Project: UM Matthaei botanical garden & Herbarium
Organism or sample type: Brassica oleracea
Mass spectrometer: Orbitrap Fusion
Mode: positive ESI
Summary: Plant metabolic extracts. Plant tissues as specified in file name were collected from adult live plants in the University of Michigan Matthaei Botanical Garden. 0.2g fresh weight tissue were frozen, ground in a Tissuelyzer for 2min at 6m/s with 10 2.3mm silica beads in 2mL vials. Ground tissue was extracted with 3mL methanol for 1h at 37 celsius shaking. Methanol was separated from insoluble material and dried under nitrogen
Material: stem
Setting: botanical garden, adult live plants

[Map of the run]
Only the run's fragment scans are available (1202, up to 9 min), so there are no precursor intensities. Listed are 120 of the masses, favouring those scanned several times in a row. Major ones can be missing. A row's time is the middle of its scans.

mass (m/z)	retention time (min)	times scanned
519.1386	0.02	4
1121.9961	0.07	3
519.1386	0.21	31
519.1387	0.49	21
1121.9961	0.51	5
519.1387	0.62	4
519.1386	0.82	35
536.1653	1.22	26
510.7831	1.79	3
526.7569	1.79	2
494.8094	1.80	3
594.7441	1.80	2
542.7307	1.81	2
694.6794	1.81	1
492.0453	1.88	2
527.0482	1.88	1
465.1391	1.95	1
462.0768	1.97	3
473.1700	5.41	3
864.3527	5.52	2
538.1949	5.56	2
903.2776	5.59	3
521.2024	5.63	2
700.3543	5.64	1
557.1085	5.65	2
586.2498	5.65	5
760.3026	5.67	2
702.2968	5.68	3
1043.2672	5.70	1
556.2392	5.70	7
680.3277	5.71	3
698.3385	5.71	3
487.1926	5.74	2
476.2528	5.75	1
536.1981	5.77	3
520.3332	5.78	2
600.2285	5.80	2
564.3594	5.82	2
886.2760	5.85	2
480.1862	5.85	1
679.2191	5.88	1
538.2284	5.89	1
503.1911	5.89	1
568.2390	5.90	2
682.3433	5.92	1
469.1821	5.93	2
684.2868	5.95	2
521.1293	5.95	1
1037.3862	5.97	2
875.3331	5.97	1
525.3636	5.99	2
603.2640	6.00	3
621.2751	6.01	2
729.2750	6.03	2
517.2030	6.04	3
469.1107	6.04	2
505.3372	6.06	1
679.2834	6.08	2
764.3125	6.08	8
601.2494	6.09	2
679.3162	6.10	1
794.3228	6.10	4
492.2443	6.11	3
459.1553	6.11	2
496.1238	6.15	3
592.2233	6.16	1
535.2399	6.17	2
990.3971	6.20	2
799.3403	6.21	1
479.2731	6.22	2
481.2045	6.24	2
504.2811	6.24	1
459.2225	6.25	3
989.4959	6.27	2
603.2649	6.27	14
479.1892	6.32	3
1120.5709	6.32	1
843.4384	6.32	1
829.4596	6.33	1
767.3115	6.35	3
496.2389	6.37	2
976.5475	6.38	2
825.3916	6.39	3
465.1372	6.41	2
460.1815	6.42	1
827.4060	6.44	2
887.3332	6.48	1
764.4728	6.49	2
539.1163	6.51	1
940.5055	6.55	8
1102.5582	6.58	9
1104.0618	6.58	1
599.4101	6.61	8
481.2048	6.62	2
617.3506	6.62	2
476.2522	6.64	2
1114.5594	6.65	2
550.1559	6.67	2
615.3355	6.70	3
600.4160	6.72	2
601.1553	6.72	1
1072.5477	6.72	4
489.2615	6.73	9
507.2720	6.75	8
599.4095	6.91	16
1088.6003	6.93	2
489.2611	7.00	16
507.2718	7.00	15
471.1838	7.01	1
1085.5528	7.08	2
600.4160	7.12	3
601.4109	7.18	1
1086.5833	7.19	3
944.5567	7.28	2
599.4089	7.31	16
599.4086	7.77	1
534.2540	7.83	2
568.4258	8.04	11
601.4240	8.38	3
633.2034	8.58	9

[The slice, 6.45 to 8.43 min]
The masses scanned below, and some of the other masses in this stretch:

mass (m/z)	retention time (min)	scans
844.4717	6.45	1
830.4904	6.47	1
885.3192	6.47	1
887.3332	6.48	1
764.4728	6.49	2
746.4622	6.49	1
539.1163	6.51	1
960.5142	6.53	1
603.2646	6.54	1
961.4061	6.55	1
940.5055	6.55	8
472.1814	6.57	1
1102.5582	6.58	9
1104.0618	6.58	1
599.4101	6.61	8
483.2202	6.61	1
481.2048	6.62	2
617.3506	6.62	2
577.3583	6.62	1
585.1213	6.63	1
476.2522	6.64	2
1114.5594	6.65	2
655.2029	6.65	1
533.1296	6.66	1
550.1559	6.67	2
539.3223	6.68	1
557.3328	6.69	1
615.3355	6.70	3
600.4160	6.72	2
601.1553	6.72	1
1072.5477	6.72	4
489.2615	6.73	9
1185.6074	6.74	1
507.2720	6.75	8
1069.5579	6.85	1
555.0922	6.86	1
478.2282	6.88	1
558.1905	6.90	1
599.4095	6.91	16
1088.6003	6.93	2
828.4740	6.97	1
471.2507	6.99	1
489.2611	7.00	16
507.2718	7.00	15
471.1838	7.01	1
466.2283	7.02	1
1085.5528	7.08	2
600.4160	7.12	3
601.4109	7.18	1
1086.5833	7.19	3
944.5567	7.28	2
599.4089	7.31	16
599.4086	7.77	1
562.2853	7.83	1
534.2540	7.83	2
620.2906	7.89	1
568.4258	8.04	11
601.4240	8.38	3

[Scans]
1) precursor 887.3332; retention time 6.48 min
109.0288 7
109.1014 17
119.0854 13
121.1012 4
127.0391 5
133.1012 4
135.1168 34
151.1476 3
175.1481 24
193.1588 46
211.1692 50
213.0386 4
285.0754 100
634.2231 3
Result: Small ions: 135.1168 C10H15+, 127.0391 C6H7O3+, 119.0854 C9H11+, 109.1014 C8H13+, 109.0288 C6H5O2+.

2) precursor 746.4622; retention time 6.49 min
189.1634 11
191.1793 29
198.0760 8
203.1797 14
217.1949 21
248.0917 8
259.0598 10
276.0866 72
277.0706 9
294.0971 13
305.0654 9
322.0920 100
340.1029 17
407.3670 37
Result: Ranked ion formulas (unconfirmed): C45H64NO8+ 0.26.

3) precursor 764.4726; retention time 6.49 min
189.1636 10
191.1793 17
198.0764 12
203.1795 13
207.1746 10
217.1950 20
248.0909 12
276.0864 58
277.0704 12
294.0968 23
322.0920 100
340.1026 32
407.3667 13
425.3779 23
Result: No confident match or formula.

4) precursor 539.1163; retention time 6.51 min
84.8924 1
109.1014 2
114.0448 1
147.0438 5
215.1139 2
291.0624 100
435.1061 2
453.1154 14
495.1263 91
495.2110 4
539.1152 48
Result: Tentatively 6'-Malonyl Ononin, COc1ccc(-c2coc3cc(OC4OC(COC(=O)CC(=O)O)C(O)C(O)C4O)ccc3c2=O)cc1 or a related isomer (C25H24O12, [M+Na]+). Class: Isoflavonoids.
Annotated peaks:
- 147.0438: C9H7O2+
- 291.0624: C16H12NaO4+
- 453.1154: C22H22NaO9+
- 495.1263: C24H24NaO10+
- 539.1152: precursor

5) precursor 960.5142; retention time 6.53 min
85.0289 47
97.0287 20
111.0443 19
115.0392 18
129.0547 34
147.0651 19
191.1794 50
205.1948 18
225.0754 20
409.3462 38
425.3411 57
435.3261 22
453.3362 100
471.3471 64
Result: C47H78NO19+; most likely C47H74O19 as [M+NH4]+. No structure assigned.
Annotated peaks:
- 85.0289: C4H5O2+
- 97.0287: C5H5O2+
- 111.0443: C6H7O2+
- 115.0392: C5H7O3+
- 129.0547: C6H9O3+
- 147.0651: C6H11O4+
- 191.1794: C14H23+
- 205.1948: C15H25+
- 225.0754: C11H13O5+
- 409.3462: C29H45O+
- 425.3411: C29H45O2+
- 435.3261: C30H43O2+
- 453.3362: C30H45O3+
- 471.3471: C30H47O4+

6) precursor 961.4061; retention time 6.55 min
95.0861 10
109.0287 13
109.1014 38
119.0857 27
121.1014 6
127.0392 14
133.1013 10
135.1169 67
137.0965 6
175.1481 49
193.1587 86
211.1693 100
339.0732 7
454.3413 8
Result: Ion formula probably C48H65O20+.
Annotated peaks:
- 95.0861: C7H11+
- 109.0287: C6H5O2+
- 109.1014: C8H13+
- 119.0857: C9H11+
- 121.1014: C9H13+
- 127.0392: C6H7O3+
- 133.1013: C10H13+
- 135.1169: C10H15+
- 137.0965: C9H13O+
- 175.1481: C13H19+
- 193.1587: C13H21O+
- 211.1693: C13H23O2+

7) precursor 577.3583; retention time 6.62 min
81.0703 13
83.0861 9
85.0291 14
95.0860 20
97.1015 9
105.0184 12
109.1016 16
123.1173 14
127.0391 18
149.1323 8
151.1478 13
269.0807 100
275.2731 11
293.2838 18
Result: Small ions: 151.1478 C11H19+, 149.1323 C11H17+, 127.0391 C6H7O3+, 123.1173 C9H15+, 109.1016 C8H13+, 105.0184 C3H5O4+, 97.1015 C7H13+, 95.0860 C7H11+, 83.0861 C6H11+, 81.0703 C6H9+.

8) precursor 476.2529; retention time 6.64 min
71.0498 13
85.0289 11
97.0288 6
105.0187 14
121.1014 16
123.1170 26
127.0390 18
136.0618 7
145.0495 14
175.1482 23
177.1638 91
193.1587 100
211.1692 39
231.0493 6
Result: Ranked ion formulas (unconfirmed): C19H42NO10S+ 0.47. Small ions: 145.0495 C6H9O4+, 136.0618 C5H6N5+, 127.0390 C6H7O3+, 123.1170 C9H15+, 121.1014 C9H13+, 105.0187 C3H5O4+, 97.0288 C5H5O2+, 85.0289 C4H5O2+.

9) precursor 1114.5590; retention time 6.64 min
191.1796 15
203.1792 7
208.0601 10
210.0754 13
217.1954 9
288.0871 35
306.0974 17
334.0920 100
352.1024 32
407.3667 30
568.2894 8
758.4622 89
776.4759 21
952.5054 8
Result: No annotation.

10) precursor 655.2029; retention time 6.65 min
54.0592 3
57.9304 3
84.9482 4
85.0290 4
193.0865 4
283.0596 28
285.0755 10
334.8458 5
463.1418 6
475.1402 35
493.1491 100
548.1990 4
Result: C33H35O14+; most likely C33H34O14 as [M+H]+. No structure assigned. Class: Isoflavonoids.
Annotated peaks:
- 85.0290: C4H5O2+
- 283.0596: C16H11O5+
- 285.0755: C16H13O5+
- 475.1402: C27H23O8+
- 493.1491: C27H25O9+
Candidates for C33H34O14 [M+H]+, with the chance of each:
- COc1ccc(-c2coc3c4c(ccc3c2=O)OC(c2cc(OC)c(O)c(OC)c2)C(COC2OC(CO)C(O)C(O)C2O)O4)cc1 (in silico): 0.11
- COc1ccc(-c2coc3c4c(ccc3c2=O)OC(c2cc(OC)c(OC3OC(CO)C(O)C(O)C3O)c(OC)c2)C(CO)O4)cc1 (in silico): 0.06
- something else: 0.83

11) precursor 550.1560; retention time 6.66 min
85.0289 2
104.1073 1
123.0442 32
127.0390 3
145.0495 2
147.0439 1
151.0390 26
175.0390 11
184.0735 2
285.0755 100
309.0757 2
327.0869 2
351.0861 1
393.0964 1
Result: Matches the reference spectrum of Maackiain-3-O-glucosyl-6''-O-malonate. Formula C25H24O13, ion [M+NH4]+, structure O=C(O)CC(=O)OCC1OC(Oc2ccc3c(c2)OCC2c4cc5c(cc4OC32)OCO5)C(O)C(O)C1O. A positional isomer or stereoisomer could give the same spectrum.
Annotated peaks:
- 85.0289: C4H5O2+
- 123.0442: C7H7O2+
- 127.0390: C6H7O3+
- 145.0495: C6H9O4+
- 147.0439: C9H7O2+
- 151.0390: C8H7O3+
- 175.0390: C10H7O3+
- 285.0755: C16H13O5+
- 309.0757: C18H13O5+
- 327.0869: C18H15O6+
- 351.0861: C20H15O6+
- 393.0964: C22H17O7+

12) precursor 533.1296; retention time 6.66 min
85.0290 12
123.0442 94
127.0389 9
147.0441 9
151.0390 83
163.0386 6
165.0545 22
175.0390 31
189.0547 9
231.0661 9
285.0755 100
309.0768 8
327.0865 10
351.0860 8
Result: Appears at about the same time as scan 11, and together they fit one molecule, C25H24O13, as [M+NH4]+ there and [M+H]+ here. Level 2: Maackiain-3-O-glucosyl-6''-O-malonate | C25H24O13 | [M+H]+ | C1(Oc2ccc3c(c2)OCC2c4cc5c(cc4OC32)OCO5)OC(COC(=O)CC(=O)O)C(O)C(O)C1O No standard was run, so an isomer is possible.
Annotated peaks:
- 85.0290: C4H5O2+
- 123.0442: C7H7O2+
- 127.0389: C6H7O3+
- 147.0441: C9H7O2+
- 151.0390: C8H7O3+
- 163.0386: C9H7O3+
- 165.0545: C9H9O3+
- 175.0390: C10H7O3+
- 189.0547: C11H9O3+
- 285.0755: C16H13O5+
- 309.0768: C18H13O5+
- 327.0865: C18H15O6+
- 351.0860: C20H15O6+

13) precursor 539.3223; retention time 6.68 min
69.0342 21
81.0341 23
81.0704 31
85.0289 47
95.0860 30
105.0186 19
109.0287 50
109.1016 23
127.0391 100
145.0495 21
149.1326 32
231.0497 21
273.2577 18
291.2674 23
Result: The ion is C29H47O9+.
Annotated peaks:
- 69.0342: C4H5O+
- 81.0341: C5H5O+
- 81.0704: C6H9+
- 85.0289: C4H5O2+
- 95.0860: C7H11+
- 105.0186: C3H5O4+
- 109.0287: C6H5O2+
- 109.1016: C8H13+
- 127.0391: C6H7O3+
- 145.0495: C6H9O4+
- 149.1326: C11H17+
- 231.0497: C9H11O7+
- 273.2577: C20H33+
- 291.2674: C20H35O+

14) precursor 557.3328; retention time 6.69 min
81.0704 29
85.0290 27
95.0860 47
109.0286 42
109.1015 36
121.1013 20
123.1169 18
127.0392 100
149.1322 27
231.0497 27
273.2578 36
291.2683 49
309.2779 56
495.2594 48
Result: The ion is C29H49O10+. Class: Prenol lipids.
Annotated peaks:
- 81.0704: C6H9+
- 85.0290: C4H5O2+
- 95.0860: C7H11+
- 109.0286: C6H5O2+
- 109.1015: C8H13+
- 121.1013: C9H13+
- 123.1169: C9H15+
- 127.0392: C6H7O3+
- 149.1322: C11H17+
- 231.0497: C9H11O7+
- 273.2578: C20H33+
- 291.2683: C20H35O+
- 495.2594: C26H39O9+

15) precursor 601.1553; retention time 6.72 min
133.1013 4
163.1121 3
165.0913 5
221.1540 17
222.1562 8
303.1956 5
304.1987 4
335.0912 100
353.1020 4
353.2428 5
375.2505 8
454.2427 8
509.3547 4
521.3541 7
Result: Ion formula probably C29H29O14+.
Annotated peaks:
- 133.1013: C10H13+
- 165.0913: C10H13O2+
- 221.1540: C14H21O2+
- 335.0912: C20H15O5+
Candidates for C29H28O14 [M+H]+, with the chance of each:
- COc1c(OCO)ccc2c1OC1c3cc4c(cc3OCC21)OC1OC(COC(=O)CC(=O)O)C(O)(CC#C4)C(O)C1O: 0.10
- something else: 0.90

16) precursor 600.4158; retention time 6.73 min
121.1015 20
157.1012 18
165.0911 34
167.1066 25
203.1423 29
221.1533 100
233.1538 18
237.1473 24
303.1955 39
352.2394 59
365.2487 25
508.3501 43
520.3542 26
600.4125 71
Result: Small ions: 157.1012 C12H13+, 121.1015 C9H13+.

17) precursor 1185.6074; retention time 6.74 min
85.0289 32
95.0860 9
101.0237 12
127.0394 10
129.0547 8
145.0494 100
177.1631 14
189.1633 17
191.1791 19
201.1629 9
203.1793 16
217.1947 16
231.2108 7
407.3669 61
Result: Small ions: 145.0494 C6H9O4+, 129.0547 C6H9O3+, 127.0394 C6H7O3+, 101.0237 C4H5O3+, 95.0860 C7H11+, 85.0289 C4H5O2+.

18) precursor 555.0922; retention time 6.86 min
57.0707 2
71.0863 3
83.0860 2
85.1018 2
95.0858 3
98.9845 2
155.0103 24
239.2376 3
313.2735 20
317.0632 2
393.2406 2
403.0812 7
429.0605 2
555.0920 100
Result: Small ions: 95.0858 C7H11+, 83.0860 C6H11+.

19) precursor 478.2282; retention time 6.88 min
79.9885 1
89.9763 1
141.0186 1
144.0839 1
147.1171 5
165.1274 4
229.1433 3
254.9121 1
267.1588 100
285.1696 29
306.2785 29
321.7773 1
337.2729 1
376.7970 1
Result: Ion formula probably C21H36NO11+.
Annotated peaks:
- 147.1171: C11H15+
- 165.1274: C11H17O+
- 267.1588: C15H23O4+
- 285.1696: C15H25O5+

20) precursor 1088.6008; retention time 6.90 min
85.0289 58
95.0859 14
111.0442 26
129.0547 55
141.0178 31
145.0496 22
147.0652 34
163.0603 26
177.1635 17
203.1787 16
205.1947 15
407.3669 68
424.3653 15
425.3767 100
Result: C54H90NO21+; most likely C54H86O21 as [M+NH4]+. No structure assigned.
Annotated peaks:
- 85.0289: C4H5O2+
- 95.0859: C7H11+
- 111.0442: C6H7O2+
- 129.0547: C6H9O3+
- 141.0178: C6H5O4+
- 145.0496: C6H9O4+
- 147.0652: C6H11O4+
- 163.0603: C6H11O5+
- 177.1635: C13H21+
- 203.1787: C15H23+
- 205.1947: C15H25+
- 407.3669: C30H47+
- 425.3767: C30H49O+

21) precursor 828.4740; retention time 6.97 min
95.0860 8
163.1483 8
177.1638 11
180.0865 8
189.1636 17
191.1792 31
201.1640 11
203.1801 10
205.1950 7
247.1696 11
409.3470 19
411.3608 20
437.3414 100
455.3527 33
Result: Tentatively CC1(C)CCC2(C(=O)OC3OC(CO)C(O)C(O)C3O)CCC3(C)C(=CCC4C5(C)CCC(OC6OC(C(=O)O)C(O)C(O)C6O)C(C)(C)C5CCC43C)C2C1O or a related isomer (C42H66O15, [M+NH4]+).
Annotated peaks:
- 95.0860: C7H11+
- 163.1483: C12H19+
- 177.1638: C13H21+
- 180.0865: C6H14NO5+
- 189.1636: C14H21+
- 191.1792: C14H23+
- 201.1640: C15H21+
- 203.1801: C15H23+
- 205.1950: C15H25+
- 247.1696: C16H23O2+
- 409.3470: C29H45O+
- 437.3414: C30H45O2+
- 455.3527: C30H47O3+

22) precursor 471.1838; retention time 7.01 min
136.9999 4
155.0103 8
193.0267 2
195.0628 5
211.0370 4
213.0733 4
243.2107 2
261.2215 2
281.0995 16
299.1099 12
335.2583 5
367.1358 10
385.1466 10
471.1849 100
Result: Likely CC(O)CC(=O)OC(C)CC(=O)OC(C)CC(=O)OC(C)CC(=O)OC(C)CC(=O)O (C20H32O11, [M+Na]+). Class: Carboxylic acids and derivatives.
Annotated peaks:
- 195.0628: C8H12NaO4+
- 213.0733: C8H14NaO5+
- 281.0995: C12H18NaO6+
- 299.1099: C12H20NaO7+
- 367.1358: C16H24NaO8+
- 385.1466: C16H26NaO9+
- 471.1849: precursor
Candidates for C20H32O11 [M+Na]+, with the chance of each:
- CC(O)CC(=O)OC(C)CC(=O)OC(C)CC(=O)OC(C)CC(=O)OC(C)CC(=O)O: 0.73
- something else: 0.27

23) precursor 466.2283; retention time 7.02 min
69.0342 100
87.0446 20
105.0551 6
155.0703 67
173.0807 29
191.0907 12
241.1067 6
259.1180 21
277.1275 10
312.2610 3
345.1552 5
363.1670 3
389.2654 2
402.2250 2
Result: Elutes with scan 22, and together they fit one molecule, C20H32O11, as [M+Na]+ there and [M+NH4]+ here. Tentatively CC(O)CC(=O)OC(C)CC(=O)OC(C)CC(=O)OC(C)CC(=O)OC(C)CC(=O)O (C20H32O11, [M+NH4]+). Class: Carboxylic acids and derivatives.
Annotated peaks:
- 69.0342: C4H5O+
- 87.0446: C4H7O2+
- 105.0551: C4H9O3+
- 155.0703: C8H11O3+
- 173.0807: C8H13O4+
- 191.0907: C8H15O5+
- 241.1067: C12H17O5+
- 259.1180: C12H19O6+
- 277.1275: C12H21O7+
- 345.1552: C16H25O8+
Candidates for C20H32O11 [M+NH4]+, with the chance of each:
- CC(O)CC(=O)OC(C)CC(=O)OC(C)CC(=O)OC(C)CC(=O)OC(C)CC(=O)O: 0.68
- something else: 0.32

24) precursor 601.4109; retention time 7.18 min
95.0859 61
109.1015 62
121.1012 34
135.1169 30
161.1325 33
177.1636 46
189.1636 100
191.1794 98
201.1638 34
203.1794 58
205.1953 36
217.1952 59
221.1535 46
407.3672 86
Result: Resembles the [M+H]+ spectrum of a known compound (CC(=O)OCC1(C)C(OC(C)=O)CCC2(C)CC3CCC4=C(CC(=O)C5C4(C)CCC(OC(C)=O)C5(C)C)CC3(C)CC21, m/z 599.3942); the precursor differs by +H2. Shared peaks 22, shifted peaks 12. That gives C36H56O7 ([M+H]+). The scaffold is a hypothesis.
Annotated peaks:
- 95.0859: C7H11+
- 109.1015: C8H13+
- 121.1012: C9H13+
- 135.1169: C10H15+
- 161.1325: C12H17+
- 177.1636: C13H21+
- 189.1636: C14H21+
- 191.1794: C14H23+
- 201.1638: C15H21+
- 203.1794: C15H23+
- 205.1953: C15H25+
- 217.1952: C16H25+
- 407.3672: C30H47+

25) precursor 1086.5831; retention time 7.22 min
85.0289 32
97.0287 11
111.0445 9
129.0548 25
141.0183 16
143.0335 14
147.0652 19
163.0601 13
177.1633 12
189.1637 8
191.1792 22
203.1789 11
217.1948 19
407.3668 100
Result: Likely Soyasaponin bg, CC1=C(O)C(=O)CC(OC2CC(C)(C)CC3C4=CCC5C6(C)CCC(OC7OC(C(=O)O)C(O)C(O)C7OC7OC(CO)C(O)C(O)C7OC7OC(C)C(O)C(O)C7O)C(C)(CO)C6CCC5(C)C4(C)CCC23C)O1 or a close isomer (C54H84O21, [M+NH4]+). Class: Prenol lipids.
Annotated peaks:
- 85.0289: C4H5O2+
- 97.0287: C5H5O2+
- 111.0445: C6H7O2+
- 129.0548: C6H9O3+
- 141.0183: C6H5O4+
- 143.0335: C6H7O4+
- 147.0652: C6H11O4+
- 163.0601: C6H11O5+
- 177.1633: C13H21+
- 189.1637: C14H21+
- 191.1792: C14H23+
- 203.1789: C15H23+
- 217.1948: C16H25+
- 407.3668: C30H47+
Candidates for C54H84O21 [M+NH4]+, with the chance of each:
- Soyasaponin bg, CC1=C(O)C(=O)CC(OC2CC(C)(C)CC3C4=CCC5C6(C)CCC(OC7OC(C(=O)O)C(O)C(O)C7OC7OC(CO)C(O)C(O)C7OC7OC(C)C(O)C(O)C7O)C(C)(CO)C6CCC5(C)C4(C)CCC23C)O1: 0.29
- something else: 0.71

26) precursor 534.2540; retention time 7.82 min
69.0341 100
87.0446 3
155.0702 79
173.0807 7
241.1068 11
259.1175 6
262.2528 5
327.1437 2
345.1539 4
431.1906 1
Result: C24H40NO12+; most likely C24H36O12 as [M+NH4]+. No structure assigned. Class: Carboxylic acids and derivatives.
Annotated peaks:
- 69.0341: C4H5O+
- 155.0702: C8H11O3+
- 173.0807: C8H13O4+
- 241.1068: C12H17O5+
- 259.1175: C12H19O6+
- 262.2528: C18H32N+
- 345.1539: C16H25O8+
Candidates for C24H36O12 [M+NH4]+, with the chance of each:
- CC1CC(=O)OC(C)CC(=O)OC(C)CC(=O)OC(C)CC(=O)OC(C)CC(=O)OC(C)CC(=O)O1: 0.41
- something else: 0.59

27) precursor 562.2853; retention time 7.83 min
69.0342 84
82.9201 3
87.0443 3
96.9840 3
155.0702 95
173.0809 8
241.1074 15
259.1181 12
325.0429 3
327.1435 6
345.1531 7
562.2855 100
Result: Small ions: 173.0809 C8H13O4+, 155.0702 C8H11O3+.

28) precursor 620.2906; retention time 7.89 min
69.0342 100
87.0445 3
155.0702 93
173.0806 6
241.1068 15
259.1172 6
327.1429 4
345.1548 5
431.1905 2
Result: Tentatively CC1CC(=O)OC(C)CC(=O)OC(C)CC(=O)OC(C)CC(=O)OC(C)CC(=O)OC(C)CC(=O)OC(C)CC(=O)O1 (C28H42O14, [M+NH4]+).
Annotated peaks:
- 69.0342: C4H5O+
- 155.0702: C8H11O3+
- 173.0806: C8H13O4+
- 241.1068: C12H17O5+
- 259.1172: C12H19O6+
- 345.1548: C16H25O8+
Candidates for C28H42O14 [M+NH4]+, with the chance of each:
- CC1CC(=O)OC(C)CC(=O)OC(C)CC(=O)OC(C)CC(=O)OC(C)CC(=O)OC(C)CC(=O)OC(C)CC(=O)O1: 0.62
- something else: 0.38

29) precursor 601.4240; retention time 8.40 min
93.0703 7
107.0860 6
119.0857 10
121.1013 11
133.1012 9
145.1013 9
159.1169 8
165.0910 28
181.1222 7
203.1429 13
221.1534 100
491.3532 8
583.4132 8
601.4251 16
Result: The ion is C40H57O4+. Class: Prenol lipids.
Annotated peaks:
- 93.0703: C7H9+
- 107.0860: C8H11+
- 119.0857: C9H11+
- 121.1013: C9H13+
- 133.1012: C10H13+
- 145.1013: C11H13+
- 159.1169: C12H15+
- 165.0910: C10H13O2+
- 181.1222: C11H17O2+
- 203.1429: C14H19O+
- 221.1534: C14H21O2+
- 491.3532: C33H47O3+
- 583.4132: C40H55O3+
- 601.4251: precursor

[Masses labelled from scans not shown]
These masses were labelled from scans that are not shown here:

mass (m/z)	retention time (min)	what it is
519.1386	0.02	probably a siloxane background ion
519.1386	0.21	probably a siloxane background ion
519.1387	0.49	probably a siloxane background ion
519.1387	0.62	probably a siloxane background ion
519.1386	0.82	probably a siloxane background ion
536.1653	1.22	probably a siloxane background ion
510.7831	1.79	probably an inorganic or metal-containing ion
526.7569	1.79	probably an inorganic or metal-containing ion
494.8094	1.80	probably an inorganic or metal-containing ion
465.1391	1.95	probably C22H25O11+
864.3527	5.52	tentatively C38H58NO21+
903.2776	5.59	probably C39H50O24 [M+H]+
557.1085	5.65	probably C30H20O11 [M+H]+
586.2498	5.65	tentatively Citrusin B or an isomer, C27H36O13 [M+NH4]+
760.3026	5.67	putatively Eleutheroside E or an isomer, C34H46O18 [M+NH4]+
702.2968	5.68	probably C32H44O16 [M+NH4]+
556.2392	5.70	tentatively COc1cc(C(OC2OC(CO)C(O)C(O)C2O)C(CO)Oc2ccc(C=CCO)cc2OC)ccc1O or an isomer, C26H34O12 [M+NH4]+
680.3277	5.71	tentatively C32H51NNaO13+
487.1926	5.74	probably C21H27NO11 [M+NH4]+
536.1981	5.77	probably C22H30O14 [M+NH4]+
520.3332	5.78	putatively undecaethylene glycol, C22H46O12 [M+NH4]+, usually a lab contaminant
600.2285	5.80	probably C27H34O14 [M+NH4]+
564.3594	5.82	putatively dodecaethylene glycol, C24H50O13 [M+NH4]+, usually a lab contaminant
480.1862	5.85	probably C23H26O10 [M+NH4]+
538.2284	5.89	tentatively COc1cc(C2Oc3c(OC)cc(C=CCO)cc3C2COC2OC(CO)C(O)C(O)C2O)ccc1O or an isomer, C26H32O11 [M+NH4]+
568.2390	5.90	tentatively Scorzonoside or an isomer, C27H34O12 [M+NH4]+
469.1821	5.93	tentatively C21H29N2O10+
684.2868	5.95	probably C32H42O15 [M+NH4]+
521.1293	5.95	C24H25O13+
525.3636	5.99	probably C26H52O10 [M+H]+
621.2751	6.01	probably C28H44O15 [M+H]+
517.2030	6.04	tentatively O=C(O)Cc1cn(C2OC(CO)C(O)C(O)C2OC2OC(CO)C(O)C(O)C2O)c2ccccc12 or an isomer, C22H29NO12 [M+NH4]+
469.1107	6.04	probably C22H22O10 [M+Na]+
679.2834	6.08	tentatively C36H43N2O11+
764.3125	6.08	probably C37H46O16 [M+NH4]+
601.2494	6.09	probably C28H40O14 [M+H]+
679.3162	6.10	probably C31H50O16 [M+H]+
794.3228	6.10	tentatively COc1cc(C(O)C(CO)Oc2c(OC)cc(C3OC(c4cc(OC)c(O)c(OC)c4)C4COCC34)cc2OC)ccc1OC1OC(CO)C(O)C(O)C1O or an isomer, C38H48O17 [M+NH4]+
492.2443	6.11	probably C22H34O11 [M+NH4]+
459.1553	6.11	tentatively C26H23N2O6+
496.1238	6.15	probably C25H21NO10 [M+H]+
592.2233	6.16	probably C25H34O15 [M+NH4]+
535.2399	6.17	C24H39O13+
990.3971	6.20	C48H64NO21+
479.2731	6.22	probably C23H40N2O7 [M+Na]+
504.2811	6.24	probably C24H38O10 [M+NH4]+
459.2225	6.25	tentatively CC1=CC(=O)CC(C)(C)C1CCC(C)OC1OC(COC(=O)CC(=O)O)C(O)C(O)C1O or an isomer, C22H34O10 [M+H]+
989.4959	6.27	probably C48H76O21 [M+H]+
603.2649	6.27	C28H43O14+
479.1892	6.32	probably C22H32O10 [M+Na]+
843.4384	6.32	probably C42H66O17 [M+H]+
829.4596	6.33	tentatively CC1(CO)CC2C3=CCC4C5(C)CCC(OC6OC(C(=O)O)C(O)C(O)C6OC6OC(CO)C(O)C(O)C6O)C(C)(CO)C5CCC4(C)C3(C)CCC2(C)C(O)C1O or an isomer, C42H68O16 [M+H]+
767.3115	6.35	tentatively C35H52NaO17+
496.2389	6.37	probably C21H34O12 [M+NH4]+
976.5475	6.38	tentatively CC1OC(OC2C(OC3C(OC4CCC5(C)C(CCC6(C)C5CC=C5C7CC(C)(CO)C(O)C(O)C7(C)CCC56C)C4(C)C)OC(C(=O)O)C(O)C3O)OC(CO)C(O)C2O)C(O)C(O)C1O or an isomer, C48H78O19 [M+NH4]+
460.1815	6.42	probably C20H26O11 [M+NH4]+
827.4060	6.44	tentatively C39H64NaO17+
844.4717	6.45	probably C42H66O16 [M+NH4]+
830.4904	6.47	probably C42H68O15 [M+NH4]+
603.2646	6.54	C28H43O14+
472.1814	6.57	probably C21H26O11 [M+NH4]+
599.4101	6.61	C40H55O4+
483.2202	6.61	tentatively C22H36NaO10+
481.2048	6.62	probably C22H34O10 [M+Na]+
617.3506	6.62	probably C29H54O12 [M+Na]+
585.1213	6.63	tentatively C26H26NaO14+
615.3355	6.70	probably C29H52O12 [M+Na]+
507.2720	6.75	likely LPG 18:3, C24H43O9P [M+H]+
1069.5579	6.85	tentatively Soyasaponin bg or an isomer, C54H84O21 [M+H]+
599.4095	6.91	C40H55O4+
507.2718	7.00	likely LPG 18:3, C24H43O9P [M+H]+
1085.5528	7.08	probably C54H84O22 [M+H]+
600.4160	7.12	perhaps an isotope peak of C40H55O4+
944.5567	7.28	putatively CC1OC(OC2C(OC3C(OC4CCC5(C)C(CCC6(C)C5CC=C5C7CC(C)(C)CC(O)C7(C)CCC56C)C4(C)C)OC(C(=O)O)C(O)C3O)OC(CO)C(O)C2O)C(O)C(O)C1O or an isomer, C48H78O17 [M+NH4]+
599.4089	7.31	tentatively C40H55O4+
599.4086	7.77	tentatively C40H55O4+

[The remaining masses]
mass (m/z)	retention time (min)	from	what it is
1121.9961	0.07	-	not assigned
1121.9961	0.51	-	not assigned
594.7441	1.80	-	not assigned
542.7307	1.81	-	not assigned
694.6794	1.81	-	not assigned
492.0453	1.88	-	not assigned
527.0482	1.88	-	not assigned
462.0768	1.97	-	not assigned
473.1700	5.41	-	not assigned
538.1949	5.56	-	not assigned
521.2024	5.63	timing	probably [M+H-H2O]+ of the molecule that gives 556.2392 (C26H34O12)
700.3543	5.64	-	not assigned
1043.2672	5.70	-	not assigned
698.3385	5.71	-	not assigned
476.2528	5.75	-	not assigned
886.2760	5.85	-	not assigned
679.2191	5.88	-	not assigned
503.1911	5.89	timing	probably [M+H-H2O]+ of the molecule that gives 538.2284 (C26H32O11)
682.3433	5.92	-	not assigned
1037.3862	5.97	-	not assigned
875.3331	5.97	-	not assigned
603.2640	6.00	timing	probably [M+H-H2O]+ of the molecule that gives 621.2751 (C28H44O15)
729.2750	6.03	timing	probably [M+H-H2O]+ of the molecule that gives 764.3125 (C37H46O16)
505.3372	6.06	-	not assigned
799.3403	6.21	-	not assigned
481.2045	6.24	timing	probably [M+Na]+ of the molecule that gives 459.2225 (C22H34O10)
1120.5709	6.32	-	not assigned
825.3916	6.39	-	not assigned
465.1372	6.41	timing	probably [M+Na]+ of the molecule that gives 460.1815 (C20H26O11)
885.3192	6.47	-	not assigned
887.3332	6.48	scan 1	not assigned
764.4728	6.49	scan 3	not assigned
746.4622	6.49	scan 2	not assigned
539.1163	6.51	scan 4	tentatively 6'-Malonyl Ononin or an isomer, C25H24O12 [M+Na]+
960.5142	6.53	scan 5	probably C47H74O19 [M+NH4]+
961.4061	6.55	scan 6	tentatively C48H65O20+
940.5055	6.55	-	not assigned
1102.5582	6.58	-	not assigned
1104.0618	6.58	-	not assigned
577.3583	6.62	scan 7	not assigned
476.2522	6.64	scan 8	not assigned
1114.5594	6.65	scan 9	not assigned
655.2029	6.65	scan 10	probably C33H34O14 [M+H]+
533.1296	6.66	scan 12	putatively Maackiain-3-O-glucosyl-6''-O-malonate or an isomer, C25H24O13 [M+H]+
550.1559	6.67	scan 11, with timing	probably [M+NH4]+ of the molecule that gives 533.1296 (putatively Maackiain-3-O-glucosyl-6''-O-malonate or an isomer)
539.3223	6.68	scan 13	C29H47O9+
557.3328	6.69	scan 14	C29H49O10+
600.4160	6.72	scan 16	not assigned
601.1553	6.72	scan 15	tentatively C29H29O14+
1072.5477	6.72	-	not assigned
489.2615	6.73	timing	probably [M+H-H2O]+ of the molecule that gives 507.2720 (likely LPG 18:3)
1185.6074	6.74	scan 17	not assigned
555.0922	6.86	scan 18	not assigned
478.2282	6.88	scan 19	tentatively C21H36NO11+
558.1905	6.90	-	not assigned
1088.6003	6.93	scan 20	probably C54H86O21 [M+NH4]+
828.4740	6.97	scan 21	tentatively CC1(C)CCC2(C(=O)OC3OC(CO)C(O)C(O)C3O)CCC3(C)C(=CCC4C5(C)CCC(OC6OC(C(=O)O)C(O)C(O)C6O)C(C)(C)C5CCC43C)C2C1O or an isomer, C42H66O15 [M+NH4]+
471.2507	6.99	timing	probably [M+H-2H2O]+ of the molecule that gives 507.2718 (likely LPG 18:3)
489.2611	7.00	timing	probably [M+H-H2O]+ of the molecule that gives 507.2718 (likely LPG 18:3)
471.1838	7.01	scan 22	likely CC(O)CC(=O)OC(C)CC(=O)OC(C)CC(=O)OC(C)CC(=O)OC(C)CC(=O)O, C20H32O11 [M+Na]+
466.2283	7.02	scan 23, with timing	probably [M+NH4]+ of the molecule that gives 471.1838 (C20H32O11)
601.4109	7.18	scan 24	probably C36H56O7 [M+H]+
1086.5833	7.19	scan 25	likely Soyasaponin bg or an isomer, C54H84O21 [M+NH4]+
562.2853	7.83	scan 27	not assigned
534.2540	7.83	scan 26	probably C24H36O12 [M+NH4]+
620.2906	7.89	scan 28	tentatively CC1CC(=O)OC(C)CC(=O)OC(C)CC(=O)OC(C)CC(=O)OC(C)CC(=O)OC(C)CC(=O)OC(C)CC(=O)O1, C28H42O14 [M+NH4]+, usually a lab contaminant
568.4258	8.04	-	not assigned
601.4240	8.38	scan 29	C40H57O4+
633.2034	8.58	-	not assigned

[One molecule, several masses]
- At 5.70 min, 2 masses probably come from one molecule, tentatively COc1cc(C(OC2OC(CO)C(O)C(O)C2O)C(CO)Oc2ccc(C=CCO)cc2OC)ccc1O or an isomer (C26H34O12): 556.2392 [M+NH4]+ and 521.2024 [M+H-H2O]+.
- At 5.89 min, 2 masses probably come from one molecule, tentatively COc1cc(C2Oc3c(OC)cc(C=CCO)cc3C2COC2OC(CO)C(O)C(O)C2O)ccc1O or an isomer (C26H32O11): 538.2284 [M+NH4]+ and 503.1911 [M+H-H2O]+.
- At 6.01 min, 2 masses probably come from one molecule, C28H44O15: 621.2751 [M+H]+ and 603.2640 [M+H-H2O]+.
- At 6.08 min, 2 masses probably come from one molecule, C37H46O16: 764.3125 [M+NH4]+ and 729.2750 [M+H-H2O]+.
- At 6.25 min, 2 masses probably come from one molecule, tentatively CC1=CC(=O)CC(C)(C)C1CCC(C)OC1OC(COC(=O)CC(=O)O)C(O)C(O)C1O or an isomer (C22H34O10): 459.2225 [M+H]+ and 481.2045 [M+Na]+.
- At 6.42 min, 2 masses probably come from one molecule, C20H26O11: 460.1815 [M+NH4]+ and 465.1372 [M+Na]+.
- At 6.66 min, 2 masses probably come from one molecule, putatively Maackiain-3-O-glucosyl-6''-O-malonate or an isomer (C25H24O13): 533.1296 [M+H]+ and 550.1559 [M+NH4]+.
- At 6.75 min, 2 masses probably come from one molecule, likely LPG 18:3 (C24H43O9P): 507.2720 [M+H]+ and 489.2615 [M+H-H2O]+.
- At 7.00 min, 3 masses probably come from one molecule, likely LPG 18:3 (C24H43O9P): 507.2718 [M+H]+, 489.2611 [M+H-H2O]+ and 471.2507 [M+H-2H2O]+.
- At 7.01 min, 2 masses probably come from one molecule, likely CC(O)CC(=O)OC(C)CC(=O)OC(C)CC(=O)OC(C)CC(=O)OC(C)CC(=O)O (C20H32O11): 471.1838 [M+Na]+ and 466.2283 [M+NH4]+.